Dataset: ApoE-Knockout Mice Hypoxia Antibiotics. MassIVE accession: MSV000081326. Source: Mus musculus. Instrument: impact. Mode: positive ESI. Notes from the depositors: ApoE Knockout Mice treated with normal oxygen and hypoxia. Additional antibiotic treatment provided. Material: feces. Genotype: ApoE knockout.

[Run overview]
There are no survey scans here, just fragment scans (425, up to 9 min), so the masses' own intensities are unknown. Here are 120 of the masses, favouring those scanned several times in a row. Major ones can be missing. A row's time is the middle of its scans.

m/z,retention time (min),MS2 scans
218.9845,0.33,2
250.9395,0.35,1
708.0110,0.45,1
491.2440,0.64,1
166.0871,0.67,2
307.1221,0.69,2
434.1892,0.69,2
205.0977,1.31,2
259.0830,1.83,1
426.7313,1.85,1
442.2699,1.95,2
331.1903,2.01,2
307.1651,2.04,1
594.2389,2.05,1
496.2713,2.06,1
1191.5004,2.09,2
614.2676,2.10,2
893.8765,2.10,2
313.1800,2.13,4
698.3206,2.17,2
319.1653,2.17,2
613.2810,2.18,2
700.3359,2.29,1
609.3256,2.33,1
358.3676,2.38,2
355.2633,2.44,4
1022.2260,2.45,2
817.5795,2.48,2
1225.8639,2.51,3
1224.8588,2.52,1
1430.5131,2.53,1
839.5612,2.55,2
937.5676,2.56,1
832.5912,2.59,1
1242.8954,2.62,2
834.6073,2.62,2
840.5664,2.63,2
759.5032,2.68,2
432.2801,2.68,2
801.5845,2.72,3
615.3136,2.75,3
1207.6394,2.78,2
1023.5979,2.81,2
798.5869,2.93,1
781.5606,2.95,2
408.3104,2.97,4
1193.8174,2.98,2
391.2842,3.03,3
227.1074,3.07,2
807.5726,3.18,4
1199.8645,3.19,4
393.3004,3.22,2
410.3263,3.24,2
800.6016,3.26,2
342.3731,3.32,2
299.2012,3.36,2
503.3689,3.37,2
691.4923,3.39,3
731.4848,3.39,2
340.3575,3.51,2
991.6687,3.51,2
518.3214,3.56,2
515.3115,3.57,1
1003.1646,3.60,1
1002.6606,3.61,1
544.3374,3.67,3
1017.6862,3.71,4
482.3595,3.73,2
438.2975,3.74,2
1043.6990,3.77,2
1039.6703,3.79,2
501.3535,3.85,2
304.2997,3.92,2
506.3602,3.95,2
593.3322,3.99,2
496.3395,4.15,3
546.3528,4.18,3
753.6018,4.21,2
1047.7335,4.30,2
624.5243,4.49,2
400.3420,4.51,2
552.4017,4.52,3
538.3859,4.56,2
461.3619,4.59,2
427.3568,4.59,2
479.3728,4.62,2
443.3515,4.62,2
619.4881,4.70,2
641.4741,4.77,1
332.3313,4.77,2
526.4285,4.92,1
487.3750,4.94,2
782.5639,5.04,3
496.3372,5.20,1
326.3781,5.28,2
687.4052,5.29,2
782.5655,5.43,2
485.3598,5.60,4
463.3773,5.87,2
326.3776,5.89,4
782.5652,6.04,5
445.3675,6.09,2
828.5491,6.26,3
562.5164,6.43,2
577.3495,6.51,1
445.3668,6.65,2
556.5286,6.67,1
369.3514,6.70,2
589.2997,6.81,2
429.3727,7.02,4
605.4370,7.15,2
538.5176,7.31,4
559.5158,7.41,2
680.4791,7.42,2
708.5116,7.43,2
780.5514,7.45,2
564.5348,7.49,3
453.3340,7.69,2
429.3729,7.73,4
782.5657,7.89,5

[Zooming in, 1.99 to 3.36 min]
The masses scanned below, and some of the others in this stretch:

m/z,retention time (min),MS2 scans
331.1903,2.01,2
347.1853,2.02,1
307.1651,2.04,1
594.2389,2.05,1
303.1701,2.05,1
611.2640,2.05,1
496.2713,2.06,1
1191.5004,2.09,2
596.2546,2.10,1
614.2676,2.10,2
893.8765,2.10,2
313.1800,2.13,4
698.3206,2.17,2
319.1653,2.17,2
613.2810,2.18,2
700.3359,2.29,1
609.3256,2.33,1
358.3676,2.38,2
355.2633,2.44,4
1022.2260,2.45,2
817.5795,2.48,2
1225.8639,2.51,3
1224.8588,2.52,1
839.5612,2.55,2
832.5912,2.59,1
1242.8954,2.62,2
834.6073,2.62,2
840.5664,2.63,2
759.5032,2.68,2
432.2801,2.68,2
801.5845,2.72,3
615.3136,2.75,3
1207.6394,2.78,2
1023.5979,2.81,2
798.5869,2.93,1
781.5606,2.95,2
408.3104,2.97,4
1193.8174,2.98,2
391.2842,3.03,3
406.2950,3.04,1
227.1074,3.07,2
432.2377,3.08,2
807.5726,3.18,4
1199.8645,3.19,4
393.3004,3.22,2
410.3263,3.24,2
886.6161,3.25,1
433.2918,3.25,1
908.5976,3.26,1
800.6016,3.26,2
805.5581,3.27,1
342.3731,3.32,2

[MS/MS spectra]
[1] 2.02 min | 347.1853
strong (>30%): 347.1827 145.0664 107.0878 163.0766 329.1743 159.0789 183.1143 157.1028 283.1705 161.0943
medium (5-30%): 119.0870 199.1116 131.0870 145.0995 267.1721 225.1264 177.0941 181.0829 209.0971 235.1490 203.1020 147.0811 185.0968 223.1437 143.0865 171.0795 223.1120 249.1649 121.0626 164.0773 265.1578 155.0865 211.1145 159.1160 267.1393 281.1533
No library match. Formula: undetermined. Losses from the precursor: CH2O2 + H2O to 283.1705. Small ions: 155.0865 C12H11+, 143.0865 C11H11+.

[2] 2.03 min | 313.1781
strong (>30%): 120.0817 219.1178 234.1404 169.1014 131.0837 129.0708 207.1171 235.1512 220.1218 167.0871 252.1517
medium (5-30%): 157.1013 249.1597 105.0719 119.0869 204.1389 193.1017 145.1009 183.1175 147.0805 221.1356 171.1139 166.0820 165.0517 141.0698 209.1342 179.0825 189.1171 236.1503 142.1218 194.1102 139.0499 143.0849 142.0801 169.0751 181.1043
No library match. Formula: undetermined. Small ions: 169.1014 C13H13+, 157.1013 C12H13+, 129.0708 C10H9+, 120.0817 C8H10N+, 119.0869 C9H11+.

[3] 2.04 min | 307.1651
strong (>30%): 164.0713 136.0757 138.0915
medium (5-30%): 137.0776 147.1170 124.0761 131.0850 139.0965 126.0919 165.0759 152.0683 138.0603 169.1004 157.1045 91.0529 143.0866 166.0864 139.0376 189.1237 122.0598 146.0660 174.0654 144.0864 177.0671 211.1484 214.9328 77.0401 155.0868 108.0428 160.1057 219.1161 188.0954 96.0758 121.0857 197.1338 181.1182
Tentative composition C16H23N2O4+. This scan alone may not settle the call. Confidence 0.73.

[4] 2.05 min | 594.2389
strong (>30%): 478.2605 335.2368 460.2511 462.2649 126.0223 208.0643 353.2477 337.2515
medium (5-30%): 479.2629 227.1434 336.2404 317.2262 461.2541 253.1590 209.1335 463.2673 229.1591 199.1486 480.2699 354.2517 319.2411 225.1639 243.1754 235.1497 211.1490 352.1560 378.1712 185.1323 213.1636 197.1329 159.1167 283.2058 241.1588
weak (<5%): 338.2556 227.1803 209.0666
Peaks explained: 335.2368 C24H31O+, 126.0223 C2H8NO3S+. C26H44NO10S2+; most likely C26H43NO10S2 as [M+H]+. No structure assigned. Confidence 0.86.
Structure candidates for C26H43NO10S2 [M+H]+, most likely first:
  CC(CCC(=O)NCCS(=O)(=O)O)C1CCC2C3C(=O)CC4CC(OS(=O)(=O)O)CCC4(C)C3CC(O)C12C (in silico): 0.04
  CC(CCC(=O)NCCS(=O)(=O)O)C1CCC2C3C(OS(=O)(=O)O)CC4CC(=O)CCC4(C)C3CC(O)C12C (in silico): 0.03
  CC(CCC(=O)NCCS(=O)(=O)O)C1CCC2C3C(O)CC4CC(=O)CCC4(C)C3CC(OS(=O)(=O)O)C12C (in silico): 0.03
  none of these: 0.90

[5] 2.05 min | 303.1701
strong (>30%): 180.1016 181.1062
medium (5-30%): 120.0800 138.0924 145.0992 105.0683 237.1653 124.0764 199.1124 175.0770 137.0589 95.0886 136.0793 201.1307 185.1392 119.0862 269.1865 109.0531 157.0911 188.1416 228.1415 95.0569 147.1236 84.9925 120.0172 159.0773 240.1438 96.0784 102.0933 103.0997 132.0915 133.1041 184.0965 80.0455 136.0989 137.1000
Peaks explained: 180.1016 C10H14NO2+, 138.0924 C8H12NO+, 124.0764 C7H10NO+, 120.0800 C8H10N+. Tentative composition C17H23N2O3+. Confidence 0.56.

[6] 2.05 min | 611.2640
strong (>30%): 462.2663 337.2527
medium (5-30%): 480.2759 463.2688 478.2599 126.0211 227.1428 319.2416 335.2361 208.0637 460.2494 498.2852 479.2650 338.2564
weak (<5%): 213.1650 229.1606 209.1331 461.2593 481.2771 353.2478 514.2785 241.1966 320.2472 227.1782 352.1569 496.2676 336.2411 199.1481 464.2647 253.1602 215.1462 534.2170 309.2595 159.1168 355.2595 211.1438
Appears at about the same time as scan 4, and together they fit one molecule, C26H43NO10S2, as [M+H]+ there and [M+NH4]+ here. That would make the ion C26H47N2O10S2+.

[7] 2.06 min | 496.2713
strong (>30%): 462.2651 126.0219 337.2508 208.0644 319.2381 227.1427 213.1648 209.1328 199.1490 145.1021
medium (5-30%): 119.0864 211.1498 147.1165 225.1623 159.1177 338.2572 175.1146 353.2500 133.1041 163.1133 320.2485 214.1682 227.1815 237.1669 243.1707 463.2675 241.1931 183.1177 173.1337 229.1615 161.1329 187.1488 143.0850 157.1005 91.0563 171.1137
Peaks explained: 208.0644 C7H14NO4S+, 126.0219 C2H8NO3S+. Tentative composition C26H42NO6S+. Confidence 0.77.

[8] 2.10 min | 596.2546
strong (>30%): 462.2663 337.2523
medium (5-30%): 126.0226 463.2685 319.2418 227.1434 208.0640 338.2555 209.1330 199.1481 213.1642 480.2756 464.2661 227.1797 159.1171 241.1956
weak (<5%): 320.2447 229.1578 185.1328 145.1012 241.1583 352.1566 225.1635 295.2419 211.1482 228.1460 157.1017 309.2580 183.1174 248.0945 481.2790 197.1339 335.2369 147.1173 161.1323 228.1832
Fragment formulas: 337.2523 C24H33O+, 319.2418 C24H31+, 227.1434 C16H19O+, 126.0226 C2H8NO3S+. Tentatively 3-Sulfocholyltaurine, CC(CCC(=O)NCCS(=O)(=O)O)C1CCC2C3C(O)CC4CC(OS(=O)(=O)O)CCC4(C)C3CC(O)C12C or a related isomer (C26H45NO10S2, [M+H]+). Confidence 0.53.
Structure candidates for C26H45NO10S2 [M+H]+, most likely first:
  3-Sulfocholyltaurine, CC(CCC(=O)NCCS(=O)(=O)O)C1CCC2C3C(O)CC4CC(OS(=O)(=O)O)CCC4(C)C3CC(O)C12C: 0.40
  CC(CCC(=O)NCCS(=O)(=O)O)C1CCC2C3C(OS(=O)(=O)O)CC4CC(O)CCC4(C)C3CC(O)C12C: 0.13
  CC(CCC(=O)NCCS(=O)(=O)O)C1CCC2C3C(OS(=O)(=O)O)C(O)C4CC(O)CCC4(C)C3CCC12C: 0.06
  none of these: 0.41

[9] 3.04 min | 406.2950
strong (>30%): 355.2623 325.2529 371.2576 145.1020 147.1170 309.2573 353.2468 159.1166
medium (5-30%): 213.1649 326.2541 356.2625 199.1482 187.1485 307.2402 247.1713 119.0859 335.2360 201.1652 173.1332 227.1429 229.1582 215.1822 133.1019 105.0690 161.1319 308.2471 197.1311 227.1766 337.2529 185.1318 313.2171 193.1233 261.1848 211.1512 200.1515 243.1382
Peaks explained: 371.2576 C24H35O3+, 353.2468 C24H33O2+, 325.2529 C23H33O+, 309.2573 C23H33+, 147.1170 C11H15+, 145.1020 C11H13+. C24H40NO4+; most likely C24H36O4 as [M+NH4]+. No structure assigned. Confidence 0.86.
Structure candidates, most likely first:
  3,12-Diketocholanic acid, CC(CCC(=O)O)C1CCC2C3CCC4CC(=O)CCC4(C)C3CC(=O)C12C as [M+NH4]+: 0.49
  CC(CCC(N)=O)C1CCC2C3C(O)CC4CC(O)CCC4(C)C3CC(=O)C12C as [M+H]+: 0.04
  7,12-Dioxo-5beta-cholan-24-oic acid, CC(CCC(=O)O)C1CCC2C3C(=O)CC4CCCCC4(C)C3CC(=O)C12C as [M+NH4]+: 0.03
  none of these: 0.44

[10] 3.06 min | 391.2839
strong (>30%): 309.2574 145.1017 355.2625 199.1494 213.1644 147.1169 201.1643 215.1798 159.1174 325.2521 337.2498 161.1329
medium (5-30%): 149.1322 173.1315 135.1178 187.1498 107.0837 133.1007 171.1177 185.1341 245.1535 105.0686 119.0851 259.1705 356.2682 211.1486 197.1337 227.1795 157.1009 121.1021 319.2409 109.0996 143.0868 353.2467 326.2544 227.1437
Assigned ions: 355.2625 C24H35O2+, 309.2574 C23H33+, 213.1644 C16H21+, 199.1494 C15H19+, 147.1169 C11H15+, 145.1017 C11H13+. C24H38O4, [M+H]+: 12-Ketolithocholic acid or an isomer (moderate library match). C(=O)(O)CCC(C)C1CCC2C3CCC4CC(O)CCC4(C)C3CC(=O)C12C

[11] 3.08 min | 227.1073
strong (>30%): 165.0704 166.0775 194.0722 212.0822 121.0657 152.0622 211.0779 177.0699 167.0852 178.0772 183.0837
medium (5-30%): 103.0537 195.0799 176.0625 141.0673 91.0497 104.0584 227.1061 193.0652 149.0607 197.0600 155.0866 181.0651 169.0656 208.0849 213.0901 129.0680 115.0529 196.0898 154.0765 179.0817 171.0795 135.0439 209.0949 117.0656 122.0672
Assigned product ions: 195.0799 C14H11O+, 177.0699 C14H9+, 167.0852 C13H11+, 165.0704 C13H9+, 121.0657 C8H9O+, 103.0537 C8H7+. [M+H]+ of C15H14O2; best candidate, uncertain: Pinosylvin methyl ether, COc1cc(O)cc(C=Cc2ccccc2)c1. Confidence 0.62.
Structure candidates for C15H14O2 [M+H]+, most likely first:
  Pinosylvin methyl ether, COc1cc(O)cc(C=Cc2ccccc2)c1: 0.62
  5-methoxy-2-[(E)-2-phenylethenyl]phenol, COc1ccc(C=Cc2ccccc2)c(O)c1: 0.06
  none of these: 0.32

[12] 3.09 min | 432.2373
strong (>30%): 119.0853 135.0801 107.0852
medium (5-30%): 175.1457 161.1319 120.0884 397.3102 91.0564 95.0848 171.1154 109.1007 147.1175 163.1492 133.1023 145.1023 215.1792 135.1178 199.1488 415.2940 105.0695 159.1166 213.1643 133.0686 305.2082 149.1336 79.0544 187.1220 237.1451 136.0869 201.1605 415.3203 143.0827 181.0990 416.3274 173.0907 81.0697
Peaks explained: 135.0801 C9H11O+, 119.0853 C9H11+. Tentative composition C24H34NO6+. Confidence 0.85.

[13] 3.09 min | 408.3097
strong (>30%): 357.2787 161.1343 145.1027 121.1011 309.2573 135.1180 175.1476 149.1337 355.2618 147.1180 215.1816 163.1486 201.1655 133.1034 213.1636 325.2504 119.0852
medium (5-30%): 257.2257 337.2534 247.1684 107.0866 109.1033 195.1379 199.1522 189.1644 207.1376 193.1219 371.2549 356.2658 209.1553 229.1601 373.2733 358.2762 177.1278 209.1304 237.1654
Appears at about the same time as scan 10, and together they fit one molecule, C24H38O4, as [M+H]+ there and [M+NH4]+ here. So this ion is probably C24H42NO4+.

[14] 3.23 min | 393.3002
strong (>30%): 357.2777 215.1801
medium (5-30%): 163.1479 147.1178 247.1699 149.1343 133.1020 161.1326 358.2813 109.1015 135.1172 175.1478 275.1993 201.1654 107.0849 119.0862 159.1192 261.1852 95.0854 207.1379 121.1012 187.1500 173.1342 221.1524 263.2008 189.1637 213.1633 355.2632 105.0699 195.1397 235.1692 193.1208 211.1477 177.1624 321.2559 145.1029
Peaks explained: 357.2777 C24H37O2+, 215.1801 C16H23+, 163.1479 C12H19+. Tentatively Deoxycholic acid, CC(CCC(=O)O)C1CCC2C3CCC4CC(O)CCC4(C)C3CC(O)C12C or a related isomer (C24H40O4, [M+H]+). Confidence 0.68.
Structure candidates for C24H40O4 [M+H]+, most likely first:
  Deoxycholic acid, CC(CCC(=O)O)C1CCC2C3CCC4CC(O)CCC4(C)C3CC(O)C12C: 0.37
  Hyodeoxycholic acid, CC(CCC(=O)O)C1CCC2C3CC(O)C4CC(O)CCC4(C)C3CCC12C: 0.11
  ChenoDeoxyCholic acid, CC(CCC(=O)O)C1CCC2C3C(O)CC4CC(O)CCC4(C)C3CCC12C: 0.11
  CC(CCC(=O)O)C1CCC2C3CCC4CC(O)CCC4(C)C3C(O)CC12C: 0.04
  none of these: 0.37

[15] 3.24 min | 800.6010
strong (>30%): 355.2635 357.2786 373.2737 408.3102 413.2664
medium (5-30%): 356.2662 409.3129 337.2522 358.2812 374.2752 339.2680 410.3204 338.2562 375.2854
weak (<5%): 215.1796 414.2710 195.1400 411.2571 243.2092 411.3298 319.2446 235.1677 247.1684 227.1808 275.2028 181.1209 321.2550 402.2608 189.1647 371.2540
Fragments: 357.2786 C24H37O2+, 355.2635 C24H35O2+. Tentative composition C48H82NO8+. Confidence 0.62.

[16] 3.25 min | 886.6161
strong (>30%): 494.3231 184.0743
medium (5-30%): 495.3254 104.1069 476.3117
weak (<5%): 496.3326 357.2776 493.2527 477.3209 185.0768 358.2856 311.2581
Tentative composition C48H89NO11P+. This scan alone may not settle the call. Confidence 0.74.

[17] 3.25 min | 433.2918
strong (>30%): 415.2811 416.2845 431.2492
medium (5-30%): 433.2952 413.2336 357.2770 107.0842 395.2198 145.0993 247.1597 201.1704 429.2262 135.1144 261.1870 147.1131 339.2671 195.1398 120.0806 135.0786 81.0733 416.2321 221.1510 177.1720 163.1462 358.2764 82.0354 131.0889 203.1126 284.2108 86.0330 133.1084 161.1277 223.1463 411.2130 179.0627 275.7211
Peaks explained: 415.2811 C24H40NaO4+, 357.2770 C22H38NaO2+, 261.1870 C17H25O2+, 195.1398 C12H19O2+. Tentative composition C24H42NaO5+. Confidence 0.52.

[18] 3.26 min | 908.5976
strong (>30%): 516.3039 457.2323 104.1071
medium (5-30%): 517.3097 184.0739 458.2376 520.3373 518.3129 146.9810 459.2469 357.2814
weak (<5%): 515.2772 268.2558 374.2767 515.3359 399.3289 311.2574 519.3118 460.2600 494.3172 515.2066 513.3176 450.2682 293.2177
Tentative composition C48H88NNaO11P+. Another ion of the same compound would help confirm this. Confidence 0.72.

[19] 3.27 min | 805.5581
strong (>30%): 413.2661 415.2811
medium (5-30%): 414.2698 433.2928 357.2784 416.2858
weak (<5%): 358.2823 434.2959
Tentative composition C48H78NaO8+. Another ion of the same compound would help confirm this. Confidence 0.71.

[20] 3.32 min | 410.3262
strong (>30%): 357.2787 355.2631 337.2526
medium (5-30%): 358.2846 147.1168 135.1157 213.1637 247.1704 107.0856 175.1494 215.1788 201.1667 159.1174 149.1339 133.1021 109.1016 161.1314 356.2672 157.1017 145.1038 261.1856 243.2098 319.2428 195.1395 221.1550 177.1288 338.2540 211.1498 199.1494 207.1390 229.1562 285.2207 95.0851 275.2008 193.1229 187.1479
Appears at about the same time as scan 14, and the two masses fit one molecule, C24H40O4, as [M+H]+ there and [M+NH4]+ here. Fragments: 357.2787 C24H37O2+, 213.1637 C16H21+, 147.1168 C11H15+, 107.0856 C8H11+. Likely Deoxycholic acid, CC(CCC(=O)O)C1CCC2C3CCC4CC(O)CCC4(C)C3CC(O)C12C or a close isomer (C24H40O4, [M+NH4]+). Confidence 0.89.
Structure candidates for C24H40O4 [M+NH4]+, most likely first:
  Deoxycholic acid, CC(CCC(=O)O)C1CCC2C3CCC4CC(O)CCC4(C)C3CC(O)C12C: 0.15
  Hyodeoxycholic acid, CC(CCC(=O)O)C1CCC2C3CC(O)C4CC(O)CCC4(C)C3CCC12C: 0.11
  ChenoDeoxyCholic acid, CC(CCC(=O)O)C1CCC2C3C(O)CC4CC(O)CCC4(C)C3CCC12C: 0.07
  CC1CCC2(C)C(C1)CC(O)C1C3CCC(C(C)CCC(=O)O)C3C(O)CC12: 0.06
  CC(CCC(=O)O)C1CCC2C3CCC4CC(O)CCC4(C)C3C(O)CC12C: 0.04
  none of these: 0.57

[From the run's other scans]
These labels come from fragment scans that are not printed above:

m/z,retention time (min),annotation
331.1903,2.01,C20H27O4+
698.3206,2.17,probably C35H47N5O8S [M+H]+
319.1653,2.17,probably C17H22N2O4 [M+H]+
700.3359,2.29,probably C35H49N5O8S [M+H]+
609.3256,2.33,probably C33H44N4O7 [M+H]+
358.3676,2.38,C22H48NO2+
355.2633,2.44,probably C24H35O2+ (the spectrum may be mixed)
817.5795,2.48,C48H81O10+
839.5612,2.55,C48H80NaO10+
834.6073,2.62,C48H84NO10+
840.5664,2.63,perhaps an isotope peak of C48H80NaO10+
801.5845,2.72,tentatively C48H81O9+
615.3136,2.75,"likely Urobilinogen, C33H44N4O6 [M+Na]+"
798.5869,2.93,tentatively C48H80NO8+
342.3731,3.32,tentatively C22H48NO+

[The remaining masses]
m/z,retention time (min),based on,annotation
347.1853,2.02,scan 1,unknown
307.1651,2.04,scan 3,tentatively C16H23N2O4+
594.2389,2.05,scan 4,probably C26H43NO10S2 [M+H]+
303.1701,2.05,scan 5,tentatively C17H23N2O3+
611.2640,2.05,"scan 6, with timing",probably [M+NH4]+ of the molecule that gives 594.2389 (C26H43NO10S2)
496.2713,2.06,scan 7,tentatively C26H42NO6S+
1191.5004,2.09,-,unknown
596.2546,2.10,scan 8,"tentatively 3-Sulfocholyltaurine or an isomer, C26H45NO10S2 [M+H]+"
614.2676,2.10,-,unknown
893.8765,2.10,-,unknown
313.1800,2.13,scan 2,unknown
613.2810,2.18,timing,probably [M+NH4]+ of the molecule that gives 596.2546 (tentatively 3-Sulfocholyltaurine or an isomer)
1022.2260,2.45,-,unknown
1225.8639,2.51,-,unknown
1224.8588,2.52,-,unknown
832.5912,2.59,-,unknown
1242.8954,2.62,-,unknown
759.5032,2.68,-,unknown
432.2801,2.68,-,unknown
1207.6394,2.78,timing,probably [2M+Na]+ of the molecule that gives 615.3136 (likely Urobilinogen)
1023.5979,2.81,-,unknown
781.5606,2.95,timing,probably [2M+H]+ of the molecule that gives 391.2842 (tentatively 12-Ketolithocholic acid or an isomer)
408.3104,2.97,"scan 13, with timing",probably [M+NH4]+ of the molecule that gives 391.2842 (tentatively 12-Ketolithocholic acid or an isomer)
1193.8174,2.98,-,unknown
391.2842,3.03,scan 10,"tentatively 12-Ketolithocholic acid or an isomer, C24H38O4 [M+H]+"
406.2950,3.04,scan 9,probably C24H36O4 [M+NH4]+
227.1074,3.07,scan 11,"tentatively Pinosylvin methyl ether, C15H14O2 [M+H]+"
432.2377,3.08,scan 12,tentatively C24H34NO6+
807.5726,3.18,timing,probably [2M+Na]+ of the molecule that gives 410.3263 (likely Deoxycholic acid or an isomer)
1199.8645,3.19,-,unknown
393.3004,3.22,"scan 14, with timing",probably [M+H]+ of the molecule that gives 410.3263 (likely Deoxycholic acid or an isomer)
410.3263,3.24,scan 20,"likely Deoxycholic acid or an isomer, C24H40O4 [M+NH4]+"
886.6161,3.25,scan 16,tentatively C48H89NO11P+
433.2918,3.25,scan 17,tentatively C24H42NaO5+
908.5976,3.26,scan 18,tentatively C48H88NNaO11P+
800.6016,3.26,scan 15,tentatively C48H82NO8+
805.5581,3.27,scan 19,tentatively C48H78NaO8+

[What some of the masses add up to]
- At 2.05 min, 2 masses probably come from one molecule, C26H43NO10S2: 594.2389 [M+H]+ and 611.2640 [M+NH4]+.
- At 2.10 min, 2 masses probably come from one molecule, tentatively 3-Sulfocholyltaurine or an isomer (C26H45NO10S2): 596.2546 [M+H]+ and 613.2810 [M+NH4]+.
- At 2.75 min, 2 masses probably come from one molecule, likely Urobilinogen (C33H44N4O6): 615.3136 [M+Na]+ and 1207.6394 [2M+Na]+.
- At 3.03 min, 3 masses probably come from one molecule, tentatively 12-Ketolithocholic acid or an isomer (C24H38O4): 391.2842 [M+H]+, 408.3104 [M+NH4]+ and 781.5606 [2M+H]+.
- At 3.24 min, 3 masses probably come from one molecule, likely Deoxycholic acid or an isomer (C24H40O4): 410.3263 [M+NH4]+, 393.3004 [M+H]+ and 807.5726 [2M+Na]+.